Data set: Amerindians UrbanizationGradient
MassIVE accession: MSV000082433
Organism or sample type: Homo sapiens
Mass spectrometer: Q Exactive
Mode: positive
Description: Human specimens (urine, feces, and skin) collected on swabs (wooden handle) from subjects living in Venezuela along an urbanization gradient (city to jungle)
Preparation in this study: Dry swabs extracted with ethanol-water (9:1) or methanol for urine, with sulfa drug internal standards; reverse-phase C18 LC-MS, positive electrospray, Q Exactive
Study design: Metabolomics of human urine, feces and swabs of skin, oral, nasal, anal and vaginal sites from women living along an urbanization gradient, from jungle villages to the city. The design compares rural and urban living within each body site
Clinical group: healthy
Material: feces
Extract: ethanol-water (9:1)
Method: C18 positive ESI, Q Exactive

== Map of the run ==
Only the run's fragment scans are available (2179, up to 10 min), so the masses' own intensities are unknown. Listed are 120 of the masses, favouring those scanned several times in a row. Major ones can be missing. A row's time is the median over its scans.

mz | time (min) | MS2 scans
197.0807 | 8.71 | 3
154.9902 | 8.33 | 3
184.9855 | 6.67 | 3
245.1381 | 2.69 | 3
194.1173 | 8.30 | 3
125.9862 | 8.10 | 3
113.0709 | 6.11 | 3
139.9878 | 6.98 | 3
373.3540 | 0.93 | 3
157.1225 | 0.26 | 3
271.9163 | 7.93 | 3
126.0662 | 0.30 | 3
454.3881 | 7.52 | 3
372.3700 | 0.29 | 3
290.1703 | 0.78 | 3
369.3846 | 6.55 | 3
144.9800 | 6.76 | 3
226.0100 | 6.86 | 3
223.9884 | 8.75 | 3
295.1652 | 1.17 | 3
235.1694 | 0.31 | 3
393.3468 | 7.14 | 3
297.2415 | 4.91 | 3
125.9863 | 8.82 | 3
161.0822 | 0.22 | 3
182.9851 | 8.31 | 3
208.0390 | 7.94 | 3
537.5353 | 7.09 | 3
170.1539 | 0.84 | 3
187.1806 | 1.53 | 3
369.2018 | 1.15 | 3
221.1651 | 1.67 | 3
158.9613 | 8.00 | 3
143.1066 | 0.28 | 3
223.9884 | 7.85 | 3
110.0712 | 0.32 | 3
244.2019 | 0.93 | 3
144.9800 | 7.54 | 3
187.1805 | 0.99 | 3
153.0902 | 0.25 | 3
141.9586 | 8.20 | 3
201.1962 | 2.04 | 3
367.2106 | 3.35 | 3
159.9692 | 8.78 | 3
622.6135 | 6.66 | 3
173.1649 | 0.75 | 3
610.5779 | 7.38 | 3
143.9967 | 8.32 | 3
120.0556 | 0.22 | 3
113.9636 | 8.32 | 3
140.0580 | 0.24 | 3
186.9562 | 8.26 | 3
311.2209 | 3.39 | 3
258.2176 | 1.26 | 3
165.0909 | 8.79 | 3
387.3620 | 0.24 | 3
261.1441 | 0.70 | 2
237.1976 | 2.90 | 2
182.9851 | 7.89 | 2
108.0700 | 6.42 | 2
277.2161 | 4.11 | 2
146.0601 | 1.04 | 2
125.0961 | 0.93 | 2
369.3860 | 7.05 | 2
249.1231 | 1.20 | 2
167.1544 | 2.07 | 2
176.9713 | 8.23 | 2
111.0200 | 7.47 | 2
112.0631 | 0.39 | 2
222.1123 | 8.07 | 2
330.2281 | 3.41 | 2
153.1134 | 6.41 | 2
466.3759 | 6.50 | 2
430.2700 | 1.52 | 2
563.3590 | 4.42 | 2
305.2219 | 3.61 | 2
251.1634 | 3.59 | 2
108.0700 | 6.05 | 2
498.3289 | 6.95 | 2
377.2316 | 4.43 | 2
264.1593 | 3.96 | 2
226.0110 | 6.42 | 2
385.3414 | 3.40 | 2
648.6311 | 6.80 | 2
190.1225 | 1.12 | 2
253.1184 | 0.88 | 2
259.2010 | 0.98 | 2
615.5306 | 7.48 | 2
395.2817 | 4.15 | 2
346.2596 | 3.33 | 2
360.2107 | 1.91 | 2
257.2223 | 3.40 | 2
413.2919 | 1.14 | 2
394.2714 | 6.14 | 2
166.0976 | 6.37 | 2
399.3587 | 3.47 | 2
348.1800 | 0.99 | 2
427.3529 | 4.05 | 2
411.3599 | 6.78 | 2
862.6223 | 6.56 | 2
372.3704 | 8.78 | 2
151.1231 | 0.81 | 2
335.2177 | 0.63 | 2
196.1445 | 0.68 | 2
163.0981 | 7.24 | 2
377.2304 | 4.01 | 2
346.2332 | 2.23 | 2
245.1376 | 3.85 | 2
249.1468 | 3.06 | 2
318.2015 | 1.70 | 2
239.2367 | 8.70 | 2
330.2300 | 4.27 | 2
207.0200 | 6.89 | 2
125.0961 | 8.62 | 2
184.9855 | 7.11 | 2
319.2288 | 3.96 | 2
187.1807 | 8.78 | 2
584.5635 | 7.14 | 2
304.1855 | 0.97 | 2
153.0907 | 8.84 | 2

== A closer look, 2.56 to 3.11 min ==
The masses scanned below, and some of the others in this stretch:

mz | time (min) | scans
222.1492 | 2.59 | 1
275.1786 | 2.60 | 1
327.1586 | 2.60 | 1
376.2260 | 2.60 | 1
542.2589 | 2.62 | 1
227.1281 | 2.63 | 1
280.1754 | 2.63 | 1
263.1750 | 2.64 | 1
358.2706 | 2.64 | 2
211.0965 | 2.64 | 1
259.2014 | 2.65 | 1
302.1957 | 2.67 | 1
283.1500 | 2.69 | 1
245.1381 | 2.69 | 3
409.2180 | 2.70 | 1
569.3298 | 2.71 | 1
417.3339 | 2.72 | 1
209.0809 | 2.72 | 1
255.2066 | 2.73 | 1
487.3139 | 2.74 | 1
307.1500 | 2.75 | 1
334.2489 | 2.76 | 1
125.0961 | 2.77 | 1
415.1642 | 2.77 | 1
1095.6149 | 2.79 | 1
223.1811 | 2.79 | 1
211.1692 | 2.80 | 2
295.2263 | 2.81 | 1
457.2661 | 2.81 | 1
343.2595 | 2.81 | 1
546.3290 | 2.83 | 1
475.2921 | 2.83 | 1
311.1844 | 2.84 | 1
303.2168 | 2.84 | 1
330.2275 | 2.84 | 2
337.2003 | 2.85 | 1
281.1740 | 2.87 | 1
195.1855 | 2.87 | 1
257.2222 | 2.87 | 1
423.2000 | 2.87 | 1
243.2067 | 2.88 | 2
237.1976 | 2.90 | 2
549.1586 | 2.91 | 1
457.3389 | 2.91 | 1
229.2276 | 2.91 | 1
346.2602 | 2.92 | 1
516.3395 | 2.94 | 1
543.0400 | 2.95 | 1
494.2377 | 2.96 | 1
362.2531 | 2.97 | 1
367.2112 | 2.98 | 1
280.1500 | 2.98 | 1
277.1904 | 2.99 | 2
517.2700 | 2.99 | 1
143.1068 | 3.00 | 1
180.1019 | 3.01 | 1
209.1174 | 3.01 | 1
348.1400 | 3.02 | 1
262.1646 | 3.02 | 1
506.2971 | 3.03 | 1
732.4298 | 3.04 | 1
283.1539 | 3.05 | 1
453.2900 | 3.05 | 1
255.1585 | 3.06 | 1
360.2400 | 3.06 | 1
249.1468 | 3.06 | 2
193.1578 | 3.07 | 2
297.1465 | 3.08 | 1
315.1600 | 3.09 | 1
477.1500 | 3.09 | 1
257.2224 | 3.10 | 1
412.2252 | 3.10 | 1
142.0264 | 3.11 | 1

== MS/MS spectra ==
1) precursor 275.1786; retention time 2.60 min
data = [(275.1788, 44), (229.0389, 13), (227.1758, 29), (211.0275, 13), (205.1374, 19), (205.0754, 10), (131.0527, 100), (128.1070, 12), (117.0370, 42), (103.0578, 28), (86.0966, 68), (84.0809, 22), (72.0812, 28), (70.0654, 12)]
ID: Mass differences fit CH4S to 227.1758. Low-mass fragments fit 86.0966 C5H12N+, 84.0809 C5H10N+, 72.0812 C4H10N+, 70.0654 C4H8N+. Possible markers: 86.0966 (leucine or isoleucine immonium), 84.0809 (lysine or pipecolate immonium). Ranked ion formulas (unconfirmed): C13H27N2O2S+ 0.42.

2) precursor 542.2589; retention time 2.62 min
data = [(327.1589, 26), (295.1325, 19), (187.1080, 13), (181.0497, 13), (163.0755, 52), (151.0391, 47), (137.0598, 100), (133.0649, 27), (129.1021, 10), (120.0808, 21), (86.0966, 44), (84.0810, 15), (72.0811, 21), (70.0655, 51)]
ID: Ion formula C26H40NO11+; adduct and structure open. (p = 1.00). Class: Lignan glycosides.
Peak assignments:
  m/z 133.0649 C9H9O+
  m/z 137.0598 C8H9O2+
  m/z 151.0391 C8H7O3+
  m/z 163.0755 C10H11O2+
  m/z 181.0497 C9H9O4+
  m/z 295.1325 C19H19O3+

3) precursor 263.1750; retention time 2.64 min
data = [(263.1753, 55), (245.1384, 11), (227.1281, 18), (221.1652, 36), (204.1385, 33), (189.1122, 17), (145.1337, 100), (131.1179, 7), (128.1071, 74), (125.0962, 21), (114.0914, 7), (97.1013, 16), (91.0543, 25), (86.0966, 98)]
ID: Likely N1-acetyl-N7-phenylacetyl cadaverine, CC(=O)NCCCCCNC(=O)Cc1ccccc1 (C15H22N2O2, [M+H]+). (p = 0.73). Class: Benzene and substituted derivatives.
Candidates for C15H22N2O2 [M+H]+, with the chance of each:
  N1-acetyl-N7-phenylacetyl cadaverine, CC(=O)NCCCCCNC(=O)Cc1ccccc1, p=73%
  not listed, p=27%
Peak assignments:
  m/z 86.0966 C5H12N+
  m/z 91.0543 C7H7+ benzyl/tropylium
  m/z 97.1013 C7H13+
  m/z 114.0914 C6H12NO+ (piece *CCCCNC(C)=O)
  m/z 125.0962 C8H13O+
  m/z 128.1071 C7H14NO+ (piece *CCCCCNC(C)=O)
  m/z 131.1179 C6H15N2O+
  m/z 145.1337 C7H17N2O+ (piece *NCCCCCNC(C)=O)
  m/z 204.1385 C13H18NO+ (piece *CCCCCNC(=O)Cc1ccccc1)
  m/z 221.1652 C13H21N2O+ (loss of C2H2O)
  m/z 263.1753 C15H23N2O2+ precursor

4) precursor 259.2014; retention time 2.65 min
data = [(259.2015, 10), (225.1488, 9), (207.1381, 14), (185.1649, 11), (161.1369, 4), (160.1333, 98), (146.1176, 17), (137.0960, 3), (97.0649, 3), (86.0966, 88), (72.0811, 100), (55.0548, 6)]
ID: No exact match. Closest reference: H-Leu-Ile-OH, CCC(C)C(NC(=O)C(N)CC(C)C)C(=O)O ([M+H]+ 245.1860), shifted by +14.0157 (+CH2). Likely C13H26N2O3, observed as [M+H]+. The link is tentative.
Peak assignments:
  m/z 55.0548 C4H7+
  m/z 72.0811 C4H10N+
  m/z 86.0966 C5H12N+
  m/z 146.1176 C7H16NO2+
  m/z 160.1333 C8H18NO2+ (loss of C5H9NO)
  m/z 185.1649 C10H21N2O+ (loss of C3H6O2)
  m/z 259.2015 C13H27N2O3+ precursor

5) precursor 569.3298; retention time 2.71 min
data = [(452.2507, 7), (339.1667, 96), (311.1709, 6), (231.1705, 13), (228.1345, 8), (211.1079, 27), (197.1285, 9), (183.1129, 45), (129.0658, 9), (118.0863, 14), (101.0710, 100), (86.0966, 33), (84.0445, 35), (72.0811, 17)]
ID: Likely formula C26H44N6O8 ([M+H]+, ion C26H45N6O8+). (p = 0.94). Class: Polypeptides.
Candidates for C26H44N6O8 [M+H]+, with the chance of each:
  CCC(C)C(NC(=O)C(CCC(N)=O)NC(=O)C(NC(=O)C1CCC(=O)N1)C(C)C)C(=O)NC(C(=O)O)C(C)C (in silico), p=6%
  CC(C)CC(NC(=O)C(CCC(N)=O)NC(=O)C(NC(=O)C1CCC(=O)N1)C(C)C)C(=O)NC(C(=O)O)C(C)C (in silico), p=5%
  not listed, p=89%
Peak assignments:
  m/z 72.0811 C4H10N+
  m/z 84.0445 C4H6NO+
  m/z 86.0966 C5H12N+
  m/z 101.0710 C4H9N2O+
  m/z 118.0863 C5H12NO2+
  m/z 129.0658 C5H9N2O2+
  m/z 183.1129 C9H15N2O2+
  m/z 197.1285 C10H17N2O2+
  m/z 211.1079 C10H15N2O3+
  m/z 228.1345 C10H18N3O3+
  m/z 231.1705 C11H23N2O3+
  m/z 339.1667 C15H23N4O5+
  m/z 452.2507 C21H34N5O6+

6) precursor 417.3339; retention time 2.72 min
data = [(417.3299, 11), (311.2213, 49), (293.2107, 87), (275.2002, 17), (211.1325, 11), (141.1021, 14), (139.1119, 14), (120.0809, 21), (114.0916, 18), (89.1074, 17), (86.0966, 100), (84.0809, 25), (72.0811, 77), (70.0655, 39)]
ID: Low-mass fragments fit 120.0809 C8H10N+, 114.0916 C6H12NO+, 89.1074 C4H13N2+, 86.0966 C5H12N+, 84.0809 C5H10N+, 72.0811 C4H10N+, 70.0655 C4H8N+. Possible markers: 120.0809 (phenylalanine immonium), 86.0966 (leucine or isoleucine immonium), 84.0809 (lysine or pipecolate immonium). Ranked ion formulas (unconfirmed): C22H45N2O5+ 0.11.

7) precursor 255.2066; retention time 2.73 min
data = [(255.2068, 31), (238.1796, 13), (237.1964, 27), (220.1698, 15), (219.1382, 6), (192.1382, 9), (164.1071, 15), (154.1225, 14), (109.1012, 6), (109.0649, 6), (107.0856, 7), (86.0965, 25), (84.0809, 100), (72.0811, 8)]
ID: Ion formula C14H27N2O2+; adduct and structure open. (p = 0.95).
Peak assignments:
  m/z 72.0811 C4H10N+
  m/z 84.0809 C5H10N+
  m/z 86.0965 C5H12N+
  m/z 107.0856 C8H11+
  m/z 109.0649 C7H9O+
  m/z 109.1012 C8H13+
  m/z 154.1225 C9H16NO+
  m/z 192.1382 C12H18NO+
  m/z 220.1698 C14H22NO+ (loss of H2O + NH3)
  m/z 237.1964 C14H25N2O+ (loss of H2O)
  m/z 238.1796 C14H24NO2+ (loss of NH3)
  m/z 255.2068 C14H27N2O2+ precursor

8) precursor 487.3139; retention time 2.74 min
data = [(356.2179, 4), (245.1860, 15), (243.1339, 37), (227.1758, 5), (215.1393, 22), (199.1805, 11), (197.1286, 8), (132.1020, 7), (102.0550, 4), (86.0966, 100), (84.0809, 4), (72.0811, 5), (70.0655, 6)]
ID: Likely formula C23H42N4O7 ([M+H]+, ion C23H43N4O7+). (p = 0.98).
Peak assignments:
  m/z 70.0655 C4H8N+
  m/z 72.0811 C4H10N+
  m/z 86.0966 C5H12N+
  m/z 132.1020 C6H14NO2+
  m/z 197.1286 C10H17N2O2+
  m/z 199.1805 C11H23N2O+
  m/z 215.1393 C10H19N2O3+
  m/z 227.1758 C12H23N2O2+
  m/z 243.1339 C11H19N2O4+
  m/z 245.1860 C12H25N2O3+

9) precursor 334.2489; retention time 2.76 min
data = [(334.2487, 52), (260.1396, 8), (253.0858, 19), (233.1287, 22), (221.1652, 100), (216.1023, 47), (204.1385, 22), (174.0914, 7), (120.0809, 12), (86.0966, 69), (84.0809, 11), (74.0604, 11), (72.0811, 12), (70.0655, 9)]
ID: Low-mass fragments fit 120.0809 C8H10N+, 86.0966 C5H12N+, 84.0809 C5H10N+, 74.0604 C3H8NO+, 72.0811 C4H10N+, 70.0655 C4H8N+. Possible markers: 86.0966 (leucine or isoleucine immonium). Ranked ion formulas (unconfirmed): C19H32N3O2+ 0.16.

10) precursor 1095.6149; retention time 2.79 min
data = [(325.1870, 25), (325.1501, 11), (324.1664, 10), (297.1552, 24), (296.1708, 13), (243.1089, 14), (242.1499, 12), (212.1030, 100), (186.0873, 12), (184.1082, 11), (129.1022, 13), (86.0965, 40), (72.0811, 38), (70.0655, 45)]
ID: Best ion formula, uncertain: C48H83N14O15+. (p = 0.69).
Peak assignments:
  m/z 70.0655 C4H8N+
  m/z 72.0811 C4H10N+
  m/z 86.0965 C5H12N+
  m/z 129.1022 C6H13N2O+
  m/z 184.1082 C8H14N3O2+
  m/z 186.0873 C7H12N3O3+
  m/z 212.1030 C9H14N3O3+
  m/z 242.1499 C11H20N3O3+

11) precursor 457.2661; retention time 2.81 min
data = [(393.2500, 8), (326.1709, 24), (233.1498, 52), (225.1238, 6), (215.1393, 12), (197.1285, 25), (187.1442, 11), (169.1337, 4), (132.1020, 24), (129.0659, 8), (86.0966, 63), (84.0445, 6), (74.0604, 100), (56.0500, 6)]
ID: Likely formula C21H36N4O7 ([M+H]+, ion C21H37N4O7+). (p = 0.84). Class: Polypeptides.
Peak assignments:
  m/z 56.0500 C3H6N+
  m/z 74.0604 C3H8NO+
  m/z 84.0445 C4H6NO+
  m/z 86.0966 C5H12N+
  m/z 129.0659 C5H9N2O2+
  m/z 132.1020 C6H14NO2+
  m/z 169.1337 C9H17N2O+
  m/z 187.1442 C9H19N2O2+
  m/z 197.1285 C10H17N2O2+
  m/z 215.1393 C10H19N2O3+
  m/z 225.1238 C11H17N2O3+
  m/z 233.1498 C10H21N2O4+
  m/z 326.1709 C15H24N3O5+
  m/z 393.2500 C20H33N4O4+ (loss of CH2O2 + H2O)

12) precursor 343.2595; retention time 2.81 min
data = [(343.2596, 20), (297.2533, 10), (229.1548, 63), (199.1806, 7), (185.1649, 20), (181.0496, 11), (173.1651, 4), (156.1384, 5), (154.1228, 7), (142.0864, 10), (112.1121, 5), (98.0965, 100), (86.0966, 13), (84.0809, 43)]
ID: Likely formula C18H34N2O4 ([M+H]+, ion C18H35N2O4+). (p = 0.82).
Peak assignments:
  m/z 84.0809 C5H10N+
  m/z 86.0966 C5H12N+
  m/z 98.0965 C6H12N+
  m/z 112.1121 C7H14N+
  m/z 142.0864 C7H12NO2+
  m/z 154.1228 C9H16NO+
  m/z 156.1384 C9H18NO+
  m/z 173.1651 C9H21N2O+
  m/z 181.0496 C9H9O4+
  m/z 185.1649 C10H21N2O+
  m/z 199.1806 C11H23N2O+
  m/z 229.1548 C11H21N2O3+
  m/z 297.2533 C17H33N2O2+ (loss of CH2O2)
  m/z 343.2596 C18H35N2O4+ precursor

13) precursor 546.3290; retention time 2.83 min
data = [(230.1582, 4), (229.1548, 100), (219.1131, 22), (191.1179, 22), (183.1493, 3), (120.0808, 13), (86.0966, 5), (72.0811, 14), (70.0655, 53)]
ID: Ion formula C28H44N5O6+; adduct and structure open. (p = 0.99). Class: Polypeptides.
Peak assignments:
  m/z 70.0655 C4H8N+
  m/z 72.0811 C4H10N+
  m/z 86.0966 C5H12N+
  m/z 120.0808 C8H10N+
  m/z 191.1179 C11H15N2O+
  m/z 219.1131 C12H15N2O2+
  m/z 229.1548 C11H21N2O3+

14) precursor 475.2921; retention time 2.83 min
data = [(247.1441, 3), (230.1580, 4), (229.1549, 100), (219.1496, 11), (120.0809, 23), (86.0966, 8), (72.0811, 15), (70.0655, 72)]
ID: Ion formula C25H39N4O5+; adduct and structure open. (p = 1.00). Class: Polypeptides.
Peak assignments:
  m/z 70.0655 C4H8N+
  m/z 72.0811 C4H10N+
  m/z 86.0966 C5H12N+
  m/z 120.0809 C8H10N+
  m/z 219.1496 C13H19N2O+
  m/z 229.1549 C11H21N2O3+

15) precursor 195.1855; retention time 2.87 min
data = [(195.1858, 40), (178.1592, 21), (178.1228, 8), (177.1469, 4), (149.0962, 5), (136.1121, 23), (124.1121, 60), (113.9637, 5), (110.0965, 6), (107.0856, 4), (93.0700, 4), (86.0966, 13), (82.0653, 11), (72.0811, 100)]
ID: Ion formula C12H23N2+; adduct and structure open. (p = 1.00).
Peak assignments:
  m/z 72.0811 C4H10N+
  m/z 82.0653 C5H8N+
  m/z 86.0966 C5H12N+
  m/z 93.0700 C7H9+
  m/z 107.0856 C8H11+ (loss of C4H12N2)
  m/z 110.0965 C7H12N+ (loss of C5H11N)
  m/z 124.1121 C8H14N+ (loss of C4H9N)
  m/z 136.1121 C9H14N+ (loss of C3H9N)
  m/z 178.1592 C12H20N+ (loss of NH3)
  m/z 195.1858 C12H23N2+ precursor

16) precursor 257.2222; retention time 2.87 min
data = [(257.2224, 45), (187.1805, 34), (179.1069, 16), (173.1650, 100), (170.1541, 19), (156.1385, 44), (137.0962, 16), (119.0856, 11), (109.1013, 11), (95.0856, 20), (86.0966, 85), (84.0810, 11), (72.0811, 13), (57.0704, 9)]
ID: Likely formula C14H28N2O2 ([M+H]+, ion C14H29N2O2+). (p = 0.94).
Candidates for C14H28N2O2 [M+H]+, with the chance of each:
  CCCCC(=O)NCCCCCNC(=O)CCC (in silico), p=14%
  not listed, p=86%
Peak assignments:
  m/z 57.0704 C4H9+
  m/z 72.0811 C4H10N+
  m/z 84.0810 C5H10N+
  m/z 86.0966 C5H12N+
  m/z 95.0856 C7H11+
  m/z 109.1013 C8H13+
  m/z 119.0856 C9H11+
  m/z 137.0962 C9H13O+
  m/z 156.1385 C9H18NO+
  m/z 170.1541 C10H20NO+ (loss of C4H9NO)
  m/z 173.1650 C9H21N2O+ (loss of C5H8O)
  m/z 187.1805 C10H23N2O+ (loss of C4H6O)
  m/z 257.2224 C14H29N2O2+ precursor

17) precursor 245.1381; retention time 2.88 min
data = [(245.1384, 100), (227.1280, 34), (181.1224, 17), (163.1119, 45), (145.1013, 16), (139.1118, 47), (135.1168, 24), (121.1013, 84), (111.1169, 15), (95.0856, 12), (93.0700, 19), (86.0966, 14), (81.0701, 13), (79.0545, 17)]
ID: Mass differences fit H2O to 227.1280, CH2O2 + H2O to 181.1224. Low-mass fragments fit 135.1168 C10H15+, 111.1169 C8H15+, 95.0856 C7H11+, 93.0700 C7H9+, 86.0966 C5H12N+, 81.0701 C6H9+, 79.0545 C6H7+. Possible markers: 86.0966 (leucine or isoleucine immonium).

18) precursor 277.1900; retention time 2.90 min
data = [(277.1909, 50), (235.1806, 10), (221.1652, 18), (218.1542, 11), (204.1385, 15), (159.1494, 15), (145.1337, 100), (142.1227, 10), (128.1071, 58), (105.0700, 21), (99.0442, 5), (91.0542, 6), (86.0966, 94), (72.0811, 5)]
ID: Level 3: related to the [M+H]+ ion of a known compound, CCC(=O)NCCCCCNC(C)=O, with +C6H4 (+76.0313 Da). Formula C16H24N2O2, [M+H]+. The link is tentative.
Peak assignments:
  m/z 72.0811 C4H10N+
  m/z 86.0966 C5H12N+
  m/z 128.1071 C7H14NO+
  m/z 142.1227 C8H16NO+
  m/z 145.1337 C7H17N2O+
  m/z 159.1494 C8H19N2O+
  m/z 204.1385 C13H18NO+ (loss of C3H7NO)
  m/z 218.1542 C14H20NO+ (loss of C2H5NO)
  m/z 221.1652 C13H21N2O+ (loss of C3H4O)
  m/z 235.1806 C14H23N2O+ (loss of C2H2O)
  m/z 277.1909 C16H25N2O2+ precursor

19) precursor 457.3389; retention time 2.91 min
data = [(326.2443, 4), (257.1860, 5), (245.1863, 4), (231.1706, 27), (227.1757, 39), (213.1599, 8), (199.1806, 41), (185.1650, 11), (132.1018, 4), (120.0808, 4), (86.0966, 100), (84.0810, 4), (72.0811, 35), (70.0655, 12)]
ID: Likely formula C23H44N4O5 ([M+H]+, ion C23H45N4O5+). (p = 0.98).
Peak assignments:
  m/z 70.0655 C4H8N+
  m/z 72.0811 C4H10N+
  m/z 84.0810 C5H10N+
  m/z 86.0966 C5H12N+
  m/z 120.0808 C8H10N+
  m/z 132.1018 C6H14NO2+
  m/z 185.1650 C10H21N2O+
  m/z 199.1806 C11H23N2O+
  m/z 213.1599 C11H21N2O2+
  m/z 227.1757 C12H23N2O2+
  m/z 231.1706 C11H23N2O3+
  m/z 257.1860 C13H25N2O3+
  m/z 326.2443 C17H32N3O3+

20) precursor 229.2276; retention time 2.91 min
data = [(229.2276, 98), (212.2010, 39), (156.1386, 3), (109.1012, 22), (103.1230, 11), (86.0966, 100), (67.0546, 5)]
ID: [M+H]+ of C13H28N2O; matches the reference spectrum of CCCCCCCC(=O)NCCCCCN.
Peak assignments:
  m/z 67.0546 C5H7+
  m/z 86.0966 C5H12N+ (piece *CCCCCN)
  m/z 103.1230 C5H15N2+ (piece *NCCCCCN)
  m/z 109.1012 C8H13+
  m/z 156.1386 C9H18NO+ (piece *CNC(=O)CCCCCCC)
  m/z 212.2010 C13H26NO+ (loss of NH3)
  m/z 229.2276 C13H29N2O+ precursor

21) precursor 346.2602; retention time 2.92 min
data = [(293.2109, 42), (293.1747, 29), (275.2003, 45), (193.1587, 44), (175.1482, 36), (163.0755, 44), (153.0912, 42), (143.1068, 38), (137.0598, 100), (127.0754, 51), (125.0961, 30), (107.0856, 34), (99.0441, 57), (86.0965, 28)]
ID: Best ion formula, uncertain: C18H36NO5+. (p = 0.88).
Peak assignments:
  m/z 99.0441 C5H7O2+
  m/z 107.0856 C8H11+
  m/z 125.0961 C8H13O+
  m/z 127.0754 C7H11O2+
  m/z 137.0598 C8H9O2+
  m/z 143.1068 C8H15O2+
  m/z 153.0912 C9H13O2+
  m/z 163.0755 C10H11O2+
  m/z 175.1482 C13H19+
  m/z 275.2003 C18H27O2+
  m/z 293.2109 C18H29O3+ (loss of 2 H2O + NH3)

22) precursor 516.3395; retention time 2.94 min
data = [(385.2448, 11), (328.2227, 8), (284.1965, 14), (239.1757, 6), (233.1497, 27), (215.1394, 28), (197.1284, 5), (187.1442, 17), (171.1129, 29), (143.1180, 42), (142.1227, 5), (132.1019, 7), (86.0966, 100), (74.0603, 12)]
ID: Likely formula C24H45N5O7 ([M+H]+, ion C24H46N5O7+). (p = 1.00). Class: Carboxylic acids and derivatives.
Peak assignments:
  m/z 74.0603 C3H8NO+
  m/z 86.0966 C5H12N+
  m/z 132.1019 C6H14NO2+
  m/z 142.1227 C8H16NO+
  m/z 143.1180 C7H15N2O+
  m/z 171.1129 C8H15N2O2+
  m/z 187.1442 C9H19N2O2+
  m/z 197.1284 C10H17N2O2+
  m/z 215.1394 C10H19N2O3+
  m/z 233.1497 C10H21N2O4+
  m/z 239.1757 C13H23N2O2+
  m/z 284.1965 C14H26N3O3+
  m/z 328.2227 C16H30N3O4+
  m/z 385.2448 C18H33N4O5+

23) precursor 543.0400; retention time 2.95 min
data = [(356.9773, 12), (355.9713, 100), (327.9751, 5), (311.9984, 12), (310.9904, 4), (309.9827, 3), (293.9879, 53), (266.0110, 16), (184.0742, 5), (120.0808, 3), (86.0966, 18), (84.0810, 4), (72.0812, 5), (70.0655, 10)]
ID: Reads as inorganic or metal-containing ion. (p = 0.80)

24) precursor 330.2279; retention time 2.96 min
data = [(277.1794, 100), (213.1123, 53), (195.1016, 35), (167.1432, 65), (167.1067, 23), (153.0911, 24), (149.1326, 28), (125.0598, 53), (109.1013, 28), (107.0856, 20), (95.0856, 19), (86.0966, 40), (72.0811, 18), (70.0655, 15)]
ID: Ion formula C17H32NO5+; adduct and structure open. (p = 0.96).
Peak assignments:
  m/z 95.0856 C7H11+
  m/z 107.0856 C8H11+
  m/z 109.1013 C8H13+
  m/z 125.0598 C7H9O2+
  m/z 149.1326 C11H17+
  m/z 153.0911 C9H13O2+
  m/z 167.1067 C10H15O2+
  m/z 167.1432 C11H19O+
  m/z 213.1123 C11H17O4+
  m/z 277.1794 C17H25O3+ (loss of 2 H2O + NH3)

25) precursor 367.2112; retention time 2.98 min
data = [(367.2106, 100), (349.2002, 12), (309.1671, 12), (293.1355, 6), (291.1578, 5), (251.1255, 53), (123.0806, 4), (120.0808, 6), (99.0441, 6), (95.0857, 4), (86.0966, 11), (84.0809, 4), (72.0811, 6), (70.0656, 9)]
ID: Mass differences fit H2O to 349.2002. Low-mass fragments fit 120.0808 C8H10N+, 95.0857 C7H11+, 86.0966 C5H12N+, 84.0809 C5H10N+, 72.0811 C4H10N+, 70.0656 C4H8N+. Possible markers: 86.0966 (leucine or isoleucine immonium), 70.0656 (proline immonium).

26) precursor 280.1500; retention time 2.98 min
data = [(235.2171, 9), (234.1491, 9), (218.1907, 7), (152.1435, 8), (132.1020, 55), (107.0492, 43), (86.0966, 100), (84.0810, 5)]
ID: Low-mass fragments fit 86.0966 C5H12N+, 84.0810 C5H10N+. Possible markers: 86.0966 (leucine or isoleucine immonium). Ranked ion formulas (unconfirmed): C10H22N3O6+ 0.26.

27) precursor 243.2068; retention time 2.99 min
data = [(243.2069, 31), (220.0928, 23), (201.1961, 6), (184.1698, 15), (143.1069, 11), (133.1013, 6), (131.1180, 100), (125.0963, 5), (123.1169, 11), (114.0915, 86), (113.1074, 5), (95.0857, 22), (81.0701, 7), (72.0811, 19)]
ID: Likely formula C13H26N2O2 ([M+H]+, ion C13H27N2O2+). (p = 0.84).
Peak assignments:
  m/z 72.0811 C4H10N+
  m/z 81.0701 C6H9+
  m/z 95.0857 C7H11+
  m/z 113.1074 C6H13N2+
  m/z 114.0915 C6H12NO+
  m/z 123.1169 C9H15+
  m/z 125.0963 C8H13O+
  m/z 131.1180 C6H15N2O+
  m/z 133.1013 C10H13+
  m/z 143.1069 C8H15O2+
  m/z 184.1698 C11H22NO+ (loss of C2H5NO)
  m/z 201.1961 C11H25N2O+ (loss of C2H2O)
  m/z 243.2069 C13H27N2O2+ precursor

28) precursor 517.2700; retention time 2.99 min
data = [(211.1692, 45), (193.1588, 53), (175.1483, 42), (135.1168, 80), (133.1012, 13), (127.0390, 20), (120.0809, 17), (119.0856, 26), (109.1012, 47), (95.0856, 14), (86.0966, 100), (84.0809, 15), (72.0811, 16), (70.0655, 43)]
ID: Low-mass fragments fit 135.1168 C10H15+, 133.1012 C10H13+, 120.0809 C8H10N+, 119.0856 C9H11+, 109.1012 C8H13+, 95.0856 C7H11+, 86.0966 C5H12N+, 84.0809 C5H10N+, 72.0811 C4H10N+, 70.0655 C4H8N+. Possible markers: 120.0809 (phenylalanine immonium), 86.0966 (leucine or isoleucine immonium), 84.0809 (lysine or pipecolate immonium). Ranked ion formulas (unconfirmed): C31H37N2O5+ 0.13.

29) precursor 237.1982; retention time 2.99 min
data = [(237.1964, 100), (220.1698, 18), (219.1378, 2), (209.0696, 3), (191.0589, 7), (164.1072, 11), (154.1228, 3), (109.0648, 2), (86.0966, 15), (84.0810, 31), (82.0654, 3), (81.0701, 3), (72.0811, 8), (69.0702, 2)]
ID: Low-mass fragments fit 86.0966 C5H12N+, 84.0810 C5H10N+, 82.0654 C5H8N+, 81.0701 C6H9+, 72.0811 C4H10N+, 69.0702 C5H9+. Possible markers: 86.0966 (leucine or isoleucine immonium), 84.0810 (lysine or pipecolate immonium).

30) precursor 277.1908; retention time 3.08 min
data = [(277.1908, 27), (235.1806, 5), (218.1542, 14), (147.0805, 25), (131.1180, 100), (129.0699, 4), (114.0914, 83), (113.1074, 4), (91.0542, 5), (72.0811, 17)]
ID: Likely formula C16H24N2O2 ([M+H]+, ion C16H25N2O2+). (p = 0.78).
Peak assignments:
  m/z 72.0811 C4H10N+
  m/z 91.0542 C7H7+
  m/z 113.1074 C6H13N2+
  m/z 114.0914 C6H12NO+
  m/z 129.0699 C10H9+
  m/z 131.1180 C6H15N2O+
  m/z 147.0805 C10H11O+
  m/z 218.1542 C14H20NO+ (loss of C2H5NO)
  m/z 235.1806 C14H23N2O+ (loss of C2H2O)
  m/z 277.1908 C16H25N2O2+ precursor

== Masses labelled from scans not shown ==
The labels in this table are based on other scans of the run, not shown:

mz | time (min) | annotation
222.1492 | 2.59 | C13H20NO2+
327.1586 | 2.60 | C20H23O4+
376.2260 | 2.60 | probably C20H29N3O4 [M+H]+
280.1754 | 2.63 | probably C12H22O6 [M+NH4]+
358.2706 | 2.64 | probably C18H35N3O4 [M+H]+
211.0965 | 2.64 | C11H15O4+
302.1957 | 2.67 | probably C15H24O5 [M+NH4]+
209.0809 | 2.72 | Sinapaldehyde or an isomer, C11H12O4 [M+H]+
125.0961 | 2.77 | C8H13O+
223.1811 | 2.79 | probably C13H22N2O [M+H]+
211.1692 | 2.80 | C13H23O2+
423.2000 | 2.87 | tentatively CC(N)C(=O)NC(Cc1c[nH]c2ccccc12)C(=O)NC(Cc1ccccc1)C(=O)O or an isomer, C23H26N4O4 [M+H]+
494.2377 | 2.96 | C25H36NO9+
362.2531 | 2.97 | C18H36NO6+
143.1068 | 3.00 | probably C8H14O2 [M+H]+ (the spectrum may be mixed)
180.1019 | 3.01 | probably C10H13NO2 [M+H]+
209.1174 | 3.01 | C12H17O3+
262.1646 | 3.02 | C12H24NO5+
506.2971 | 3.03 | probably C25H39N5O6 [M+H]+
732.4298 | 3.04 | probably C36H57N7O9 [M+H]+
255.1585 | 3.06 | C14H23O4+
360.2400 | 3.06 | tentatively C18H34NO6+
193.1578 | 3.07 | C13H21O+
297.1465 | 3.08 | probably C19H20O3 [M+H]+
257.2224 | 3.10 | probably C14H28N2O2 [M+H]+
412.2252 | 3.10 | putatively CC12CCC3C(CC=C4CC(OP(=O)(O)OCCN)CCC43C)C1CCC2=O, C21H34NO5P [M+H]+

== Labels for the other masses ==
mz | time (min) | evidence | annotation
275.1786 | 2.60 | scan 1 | unlabelled
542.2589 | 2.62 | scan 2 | C26H40NO11+
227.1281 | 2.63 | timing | probably [M+H-2H2O]+ of the molecule that gives 280.1754 (C12H22O6)
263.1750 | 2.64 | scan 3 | likely N1-acetyl-N7-phenylacetyl cadaverine, C15H22N2O2 [M+H]+
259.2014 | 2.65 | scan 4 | probably C13H26N2O3 [M+H]+
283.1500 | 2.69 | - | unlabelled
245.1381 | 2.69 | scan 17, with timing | probably [M+H-H2O]+ of the molecule that gives 280.1754 (C12H22O6)
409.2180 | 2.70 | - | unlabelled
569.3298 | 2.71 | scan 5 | probably C26H44N6O8 [M+H]+
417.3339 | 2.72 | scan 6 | unlabelled
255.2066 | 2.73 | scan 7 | C14H27N2O2+
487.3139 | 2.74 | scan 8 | probably C23H42N4O7 [M+H]+
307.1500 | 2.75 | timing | probably [M+Na]+ of the molecule that gives 302.1957 (C15H24O5)
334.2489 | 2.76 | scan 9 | unlabelled
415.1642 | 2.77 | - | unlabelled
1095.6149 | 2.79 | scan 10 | tentatively C48H83N14O15+
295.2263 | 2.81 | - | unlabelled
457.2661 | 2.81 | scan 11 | probably C21H36N4O7 [M+H]+
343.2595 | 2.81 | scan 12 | probably C18H34N2O4 [M+H]+
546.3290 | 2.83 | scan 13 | C28H44N5O6+
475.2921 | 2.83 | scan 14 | C25H39N4O5+
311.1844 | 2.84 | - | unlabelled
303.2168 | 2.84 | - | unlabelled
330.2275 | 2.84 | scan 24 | C17H32NO5+
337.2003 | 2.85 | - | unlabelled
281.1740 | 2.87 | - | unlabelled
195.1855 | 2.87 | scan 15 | C12H23N2+
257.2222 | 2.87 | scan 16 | probably C14H28N2O2 [M+H]+
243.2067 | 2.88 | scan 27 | probably C13H26N2O2 [M+H]+
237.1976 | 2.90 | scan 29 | unlabelled
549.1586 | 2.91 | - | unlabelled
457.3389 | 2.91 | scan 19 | probably C23H44N4O5 [M+H]+
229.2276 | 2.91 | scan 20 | putatively CCCCCCCC(=O)NCCCCCN, C13H28N2O [M+H]+
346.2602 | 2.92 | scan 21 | tentatively C18H36NO5+
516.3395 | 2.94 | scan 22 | probably C24H45N5O7 [M+H]+
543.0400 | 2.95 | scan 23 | probably an inorganic or metal-containing ion
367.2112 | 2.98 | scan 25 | unlabelled
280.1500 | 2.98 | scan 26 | unlabelled
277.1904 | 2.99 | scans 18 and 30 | probably C16H24N2O2 [M+H]+
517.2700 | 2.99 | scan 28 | unlabelled
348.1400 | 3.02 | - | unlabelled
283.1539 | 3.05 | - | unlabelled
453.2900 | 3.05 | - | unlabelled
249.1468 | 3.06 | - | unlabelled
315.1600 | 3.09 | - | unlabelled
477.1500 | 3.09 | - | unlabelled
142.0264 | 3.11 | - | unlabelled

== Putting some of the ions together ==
- At 2.63 min, 3 masses probably come from one molecule, C12H22O6: 280.1754 [M+NH4]+, 245.1381 [M+H-H2O]+ and 227.1281 [M+H-2H2O]+.
- At 2.67 min, 2 masses probably come from one molecule, C15H24O5: 302.1957 [M+NH4]+ and 307.1500 [M+Na]+.